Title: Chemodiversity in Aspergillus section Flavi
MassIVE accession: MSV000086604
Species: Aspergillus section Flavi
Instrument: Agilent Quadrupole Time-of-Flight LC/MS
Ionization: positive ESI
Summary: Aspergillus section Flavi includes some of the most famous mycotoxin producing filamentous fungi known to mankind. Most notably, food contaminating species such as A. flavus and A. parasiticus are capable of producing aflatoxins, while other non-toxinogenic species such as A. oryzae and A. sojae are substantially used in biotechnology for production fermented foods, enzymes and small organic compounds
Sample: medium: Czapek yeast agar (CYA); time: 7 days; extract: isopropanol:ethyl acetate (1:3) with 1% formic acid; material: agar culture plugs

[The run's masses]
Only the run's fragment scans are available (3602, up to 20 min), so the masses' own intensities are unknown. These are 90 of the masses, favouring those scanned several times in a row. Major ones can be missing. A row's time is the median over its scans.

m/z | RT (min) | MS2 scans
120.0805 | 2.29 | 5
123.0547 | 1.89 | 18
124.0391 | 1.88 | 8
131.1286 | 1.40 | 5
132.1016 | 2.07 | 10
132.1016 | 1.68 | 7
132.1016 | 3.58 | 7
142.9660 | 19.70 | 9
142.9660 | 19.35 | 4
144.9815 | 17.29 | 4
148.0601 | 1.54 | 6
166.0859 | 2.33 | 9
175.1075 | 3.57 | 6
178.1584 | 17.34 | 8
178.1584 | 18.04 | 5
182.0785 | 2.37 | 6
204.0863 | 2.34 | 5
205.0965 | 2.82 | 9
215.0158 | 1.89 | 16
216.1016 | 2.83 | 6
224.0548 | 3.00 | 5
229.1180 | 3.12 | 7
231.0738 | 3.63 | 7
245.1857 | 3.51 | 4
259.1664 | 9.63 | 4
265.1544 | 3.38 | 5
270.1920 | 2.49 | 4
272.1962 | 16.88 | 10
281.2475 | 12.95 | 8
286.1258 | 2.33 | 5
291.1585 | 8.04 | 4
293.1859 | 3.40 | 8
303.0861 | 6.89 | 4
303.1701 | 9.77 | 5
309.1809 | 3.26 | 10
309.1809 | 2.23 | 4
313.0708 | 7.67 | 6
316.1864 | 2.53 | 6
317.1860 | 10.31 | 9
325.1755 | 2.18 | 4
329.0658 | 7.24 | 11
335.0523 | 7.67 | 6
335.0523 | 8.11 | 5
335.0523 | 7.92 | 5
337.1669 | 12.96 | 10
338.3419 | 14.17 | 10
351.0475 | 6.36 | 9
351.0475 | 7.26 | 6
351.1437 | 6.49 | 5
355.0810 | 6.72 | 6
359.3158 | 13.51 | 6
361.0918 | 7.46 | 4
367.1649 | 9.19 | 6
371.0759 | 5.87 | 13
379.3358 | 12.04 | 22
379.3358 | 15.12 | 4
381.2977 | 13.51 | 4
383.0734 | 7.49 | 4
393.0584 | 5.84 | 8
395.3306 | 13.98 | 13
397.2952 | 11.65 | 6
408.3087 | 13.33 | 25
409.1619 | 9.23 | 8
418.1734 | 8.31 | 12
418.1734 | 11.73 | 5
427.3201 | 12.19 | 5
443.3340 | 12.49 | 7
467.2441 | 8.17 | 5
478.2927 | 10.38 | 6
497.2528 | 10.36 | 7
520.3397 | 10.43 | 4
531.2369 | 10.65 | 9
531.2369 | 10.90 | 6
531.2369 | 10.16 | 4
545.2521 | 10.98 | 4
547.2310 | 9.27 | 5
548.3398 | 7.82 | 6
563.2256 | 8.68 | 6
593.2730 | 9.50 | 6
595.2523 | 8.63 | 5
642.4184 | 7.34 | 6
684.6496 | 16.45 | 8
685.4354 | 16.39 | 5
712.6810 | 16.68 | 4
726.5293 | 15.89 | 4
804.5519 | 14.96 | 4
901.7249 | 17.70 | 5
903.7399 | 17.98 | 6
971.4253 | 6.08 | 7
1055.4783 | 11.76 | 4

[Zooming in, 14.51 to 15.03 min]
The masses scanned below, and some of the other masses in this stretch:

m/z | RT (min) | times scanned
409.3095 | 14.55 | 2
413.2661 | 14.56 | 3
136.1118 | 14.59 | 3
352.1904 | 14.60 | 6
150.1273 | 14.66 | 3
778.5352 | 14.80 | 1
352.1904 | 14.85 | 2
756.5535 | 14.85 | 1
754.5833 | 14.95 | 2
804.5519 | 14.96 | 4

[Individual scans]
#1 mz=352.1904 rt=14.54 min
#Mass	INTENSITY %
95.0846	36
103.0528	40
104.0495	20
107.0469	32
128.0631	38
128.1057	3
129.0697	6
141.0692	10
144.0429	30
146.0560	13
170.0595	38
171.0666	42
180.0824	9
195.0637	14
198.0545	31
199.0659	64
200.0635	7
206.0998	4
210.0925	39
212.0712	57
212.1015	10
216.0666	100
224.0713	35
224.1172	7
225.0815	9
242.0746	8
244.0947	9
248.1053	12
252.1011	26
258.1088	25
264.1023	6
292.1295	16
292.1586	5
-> Best ion formula, uncertain: C22H26NO3+.

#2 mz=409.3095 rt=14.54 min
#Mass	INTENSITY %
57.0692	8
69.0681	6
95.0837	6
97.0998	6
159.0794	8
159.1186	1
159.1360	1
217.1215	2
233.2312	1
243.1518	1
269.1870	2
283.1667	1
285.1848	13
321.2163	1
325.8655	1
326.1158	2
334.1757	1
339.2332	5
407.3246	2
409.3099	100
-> Best ion formula, uncertain: C28H41O2+.

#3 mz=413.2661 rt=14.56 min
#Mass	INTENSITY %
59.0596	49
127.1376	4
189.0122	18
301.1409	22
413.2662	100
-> Composition C24H38NaO4+; not identified further.

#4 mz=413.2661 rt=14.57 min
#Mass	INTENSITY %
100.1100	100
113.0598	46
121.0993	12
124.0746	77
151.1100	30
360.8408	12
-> Composition C24H38NaO4+; not identified further. This scan alone may not settle the call. Much of the strong signal is not assigned to this ion.

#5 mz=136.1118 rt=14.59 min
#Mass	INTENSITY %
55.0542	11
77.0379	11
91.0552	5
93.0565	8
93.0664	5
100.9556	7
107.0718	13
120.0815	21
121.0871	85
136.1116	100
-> Composition C9H14N+; not identified further. This scan alone may not settle the call.

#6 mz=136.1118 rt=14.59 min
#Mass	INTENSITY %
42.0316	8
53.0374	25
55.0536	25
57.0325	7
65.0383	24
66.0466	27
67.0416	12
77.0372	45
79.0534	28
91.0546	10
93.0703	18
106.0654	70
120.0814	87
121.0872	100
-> Composition C9H14N+; not identified further. This scan alone may not settle the call. Confidence 0.98.
Fragment ions: m/z 120.0814 C8H10N+ (loss of CH4); m/z 106.0654 C7H8N+ (loss of C2H6); m/z 93.0703 C7H9+ (loss of C2H5N); m/z 91.0546 C7H7+ (loss of C2H7N); m/z 79.0534 C6H7+ (loss of C3H7N); m/z 65.0383 C5H5+ (loss of C4H9N); m/z 55.0536 C4H7+ (loss of C5H7N)

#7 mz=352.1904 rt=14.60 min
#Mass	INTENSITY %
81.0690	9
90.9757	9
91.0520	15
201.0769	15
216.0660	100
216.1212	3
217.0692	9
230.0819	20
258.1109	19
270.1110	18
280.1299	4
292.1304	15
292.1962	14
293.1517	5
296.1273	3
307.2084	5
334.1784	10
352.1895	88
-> Best ion formula, uncertain: C22H26NO3+. Confidence 0.87.
Fragment ions: m/z 352.1895 precursor; m/z 334.1784 C22H24NO2+ (loss of H2O); m/z 293.1517 C20H21O2+ (loss of C2H5NO); m/z 270.1110 C16H16NO3+ (loss of C6H10); m/z 258.1109 C15H16NO3+ (loss of C7H10); m/z 216.0660 C12H10NO3+; m/z 201.0769 C12H11NO2+•; m/z 81.0690 C6H9+

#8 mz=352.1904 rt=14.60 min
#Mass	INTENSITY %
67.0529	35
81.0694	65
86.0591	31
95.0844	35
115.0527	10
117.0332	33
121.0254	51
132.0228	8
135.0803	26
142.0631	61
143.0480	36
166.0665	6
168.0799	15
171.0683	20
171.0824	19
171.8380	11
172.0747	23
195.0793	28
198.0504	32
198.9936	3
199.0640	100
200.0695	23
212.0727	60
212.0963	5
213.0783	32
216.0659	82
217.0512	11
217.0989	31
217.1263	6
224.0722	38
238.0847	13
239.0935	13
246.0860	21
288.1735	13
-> Best ion formula, uncertain: C22H26NO3+.

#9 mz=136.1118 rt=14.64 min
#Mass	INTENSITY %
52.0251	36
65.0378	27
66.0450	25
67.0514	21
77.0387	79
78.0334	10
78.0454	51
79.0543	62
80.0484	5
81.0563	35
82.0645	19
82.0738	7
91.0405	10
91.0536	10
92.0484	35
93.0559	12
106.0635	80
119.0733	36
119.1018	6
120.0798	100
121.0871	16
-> Composition C9H14N+; not identified further. Confidence 1.00.
Fragment ions: m/z 120.0798 C8H10N+ (loss of CH4); m/z 92.0484 C6H6N+ (loss of C3H8); m/z 91.0536 C7H7+ (loss of C2H7N); m/z 82.0645 C5H8N+ (loss of C4H6); m/z 79.0543 C6H7+ (loss of C3H7N); m/z 78.0454 C6H6+•; m/z 78.0334 C5H4N+ (loss of C4H10); m/z 77.0387 C6H5+ (loss of C3H9N); m/z 65.0378 C5H5+ (loss of C4H9N)

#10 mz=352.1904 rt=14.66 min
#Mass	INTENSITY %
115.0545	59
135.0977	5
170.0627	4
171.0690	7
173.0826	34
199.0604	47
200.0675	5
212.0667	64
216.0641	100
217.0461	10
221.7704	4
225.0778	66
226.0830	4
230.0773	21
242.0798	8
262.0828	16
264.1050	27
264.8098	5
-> Best ion formula, uncertain: C22H26NO3+. Confidence 0.74.
Fragment ions: m/z 242.0798 C14H12NO3+; m/z 225.0778 C14H11NO2+•; m/z 216.0641 C12H10NO3+; m/z 173.0826 C11H11NO+•; m/z 115.0545 C9H7+

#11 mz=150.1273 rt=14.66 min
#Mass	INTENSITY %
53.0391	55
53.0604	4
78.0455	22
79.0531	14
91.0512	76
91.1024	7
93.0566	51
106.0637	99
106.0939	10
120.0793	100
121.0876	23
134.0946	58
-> Composition C10H16N+; not identified further. This scan alone may not settle the call.

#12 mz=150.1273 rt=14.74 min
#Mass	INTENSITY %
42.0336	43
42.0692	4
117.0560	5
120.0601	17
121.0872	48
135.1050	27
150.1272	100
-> Composition C10H16N+; not identified further.

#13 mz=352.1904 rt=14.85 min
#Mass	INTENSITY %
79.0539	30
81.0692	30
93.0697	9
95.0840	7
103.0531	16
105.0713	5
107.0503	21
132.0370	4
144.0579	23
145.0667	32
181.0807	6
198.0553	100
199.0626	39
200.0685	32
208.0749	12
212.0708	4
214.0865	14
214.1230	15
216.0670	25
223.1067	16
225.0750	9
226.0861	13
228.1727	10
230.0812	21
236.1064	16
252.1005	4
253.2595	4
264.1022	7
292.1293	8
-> Best ion formula, uncertain: C22H26NO3+. Confidence 0.66.
Ranked candidates for C22H25NO3 [M+H]+: 0.10 CC1(C)CCC(C)(C)c2cc(C(=O)Nc3ccc(C(=O)O)cc3)ccc21; 0.06 Leporin B, CC=CC1Oc2c(-c3ccccc3)cn(O)c(=O)c2C2C(C)CCCC12; 0.84 none of these
Fragment ions: m/z 264.1022 C17H14NO2+ (loss of C5H12O); m/z 252.1005 C16H14NO2+; m/z 236.1064 C16H14NO+; m/z 230.0812 C13H12NO3+; m/z 226.0861 C14H12NO2+; m/z 214.1230 C14H16NO+; m/z 214.0865 C13H12NO2+; m/z 212.0708 C13H10NO2+; m/z 208.0749 C14H10NO+; m/z 199.0626 C12H9NO2+•; m/z 198.0553 C12H8NO2+; m/z 103.0531 C8H7+; m/z 93.0697 C7H9+; m/z 81.0692 C6H9+; m/z 79.0539 C6H7+

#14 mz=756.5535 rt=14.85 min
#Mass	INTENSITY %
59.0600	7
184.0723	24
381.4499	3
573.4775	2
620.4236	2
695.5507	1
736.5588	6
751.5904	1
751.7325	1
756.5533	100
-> PC 34:3, C42H78NO8P, [M+H]+; phosphatidylcholine by its class-specific fragments.
Fragment ions: m/z 756.5533 precursor; m/z 184.0723 C5H15NO4P+

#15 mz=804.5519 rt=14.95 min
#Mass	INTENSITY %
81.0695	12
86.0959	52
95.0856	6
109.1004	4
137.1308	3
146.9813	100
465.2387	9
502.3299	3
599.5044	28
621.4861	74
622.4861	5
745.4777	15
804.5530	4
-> A weak lead: PC 36:4, C44H80NO8P, [M+Na]+. Confidence 0.59.
Fragment ions: m/z 804.5530 precursor; m/z 745.4777 C41H71NaO8P+ (loss of C3H9N); m/z 146.9813 C2H5NaO4P+; m/z 95.0856 C7H11+; m/z 86.0959 C5H12N+; m/z 81.0695 C6H9+

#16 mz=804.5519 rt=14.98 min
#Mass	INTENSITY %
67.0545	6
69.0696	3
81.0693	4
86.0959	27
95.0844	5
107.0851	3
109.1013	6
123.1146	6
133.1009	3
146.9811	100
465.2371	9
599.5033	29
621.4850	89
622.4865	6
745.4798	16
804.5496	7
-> A weak lead: PC 36:4, C44H80NO8P, [M+Na]+. Confidence 0.59.
Fragment ions: m/z 804.5496 precursor; m/z 745.4798 C41H71NaO8P+ (loss of C3H9N); m/z 599.5033 C39H67O4+; m/z 146.9811 C2H5NaO4P+; m/z 109.1013 C8H13+; m/z 95.0844 C7H11+; m/z 86.0959 C5H12N+; m/z 81.0693 C6H9+; m/z 67.0545 C5H7+

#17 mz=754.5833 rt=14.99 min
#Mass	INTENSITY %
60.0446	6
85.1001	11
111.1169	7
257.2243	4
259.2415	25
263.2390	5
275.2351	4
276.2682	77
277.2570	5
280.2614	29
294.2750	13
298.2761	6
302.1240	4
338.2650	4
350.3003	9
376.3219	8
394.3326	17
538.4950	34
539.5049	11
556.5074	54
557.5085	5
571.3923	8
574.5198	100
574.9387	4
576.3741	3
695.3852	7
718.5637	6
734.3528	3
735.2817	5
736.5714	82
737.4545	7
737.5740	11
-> Lipid HexCer 37:3;O3 (C43H79NO9, [M+H]+); chains and positions are not fixed. Confidence 0.93.
Fragment ions: m/z 736.5714 C43H78NO8+ (loss of H2O); m/z 718.5637 C43H76NO7+ (loss of 2 H2O); m/z 574.5198 C37H68NO3+; m/z 556.5074 C37H66NO2+; m/z 394.3326 C24H44NO3+; m/z 376.3219 C24H42NO2+; m/z 302.1240 C13H20NO7+; m/z 280.2614 C18H34NO+; m/z 276.2682 C19H34N+; m/z 259.2415 C19H31+; m/z 111.1169 C8H15+; m/z 85.1001 C6H13+; m/z 60.0446 C2H6NO+

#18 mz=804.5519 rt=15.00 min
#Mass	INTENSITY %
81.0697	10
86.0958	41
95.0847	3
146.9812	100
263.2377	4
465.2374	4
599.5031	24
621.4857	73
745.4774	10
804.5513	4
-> A weak lead: PC 36:4, C44H80NO8P, [M+Na]+. Confidence 0.59.
Fragment ions: m/z 804.5513 precursor; m/z 745.4774 C41H71NaO8P+ (loss of C3H9N); m/z 599.5031 C39H67O4+; m/z 146.9812 C2H5NaO4P+; m/z 86.0958 C5H12N+; m/z 81.0697 C6H9+

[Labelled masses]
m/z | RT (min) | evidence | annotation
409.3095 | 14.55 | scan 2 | tentatively C28H41O2+
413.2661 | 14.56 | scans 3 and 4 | probably C24H38NaO4+
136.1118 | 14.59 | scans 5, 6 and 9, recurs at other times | probably C9H14N+ (perhaps background, or a peak's tail)
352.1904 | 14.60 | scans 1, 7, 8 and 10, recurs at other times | tentatively C22H26NO3+ (perhaps background, or a peak's tail)
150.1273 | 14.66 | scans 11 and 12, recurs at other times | probably C10H16N+ (perhaps background, or a peak's tail)
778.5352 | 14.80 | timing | probably [M+Na]+ of the molecule that gives 756.5535 (PC 34:3)
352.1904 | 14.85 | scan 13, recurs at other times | tentatively C22H26NO3+ (perhaps background, or a peak's tail)
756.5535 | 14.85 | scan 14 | PC 34:3, C42H78NO8P [M+H]+
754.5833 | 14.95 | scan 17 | HexCer 37:3;O3, C43H79NO9 [M+H]+
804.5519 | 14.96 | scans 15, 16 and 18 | tentatively PC 36:4, C44H80NO8P [M+Na]+

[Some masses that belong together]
- At 14.85 min, 2 masses probably come from one molecule, PC 34:3 (C42H78NO8P): 756.5535 [M+H]+ and 778.5352 [M+Na]+.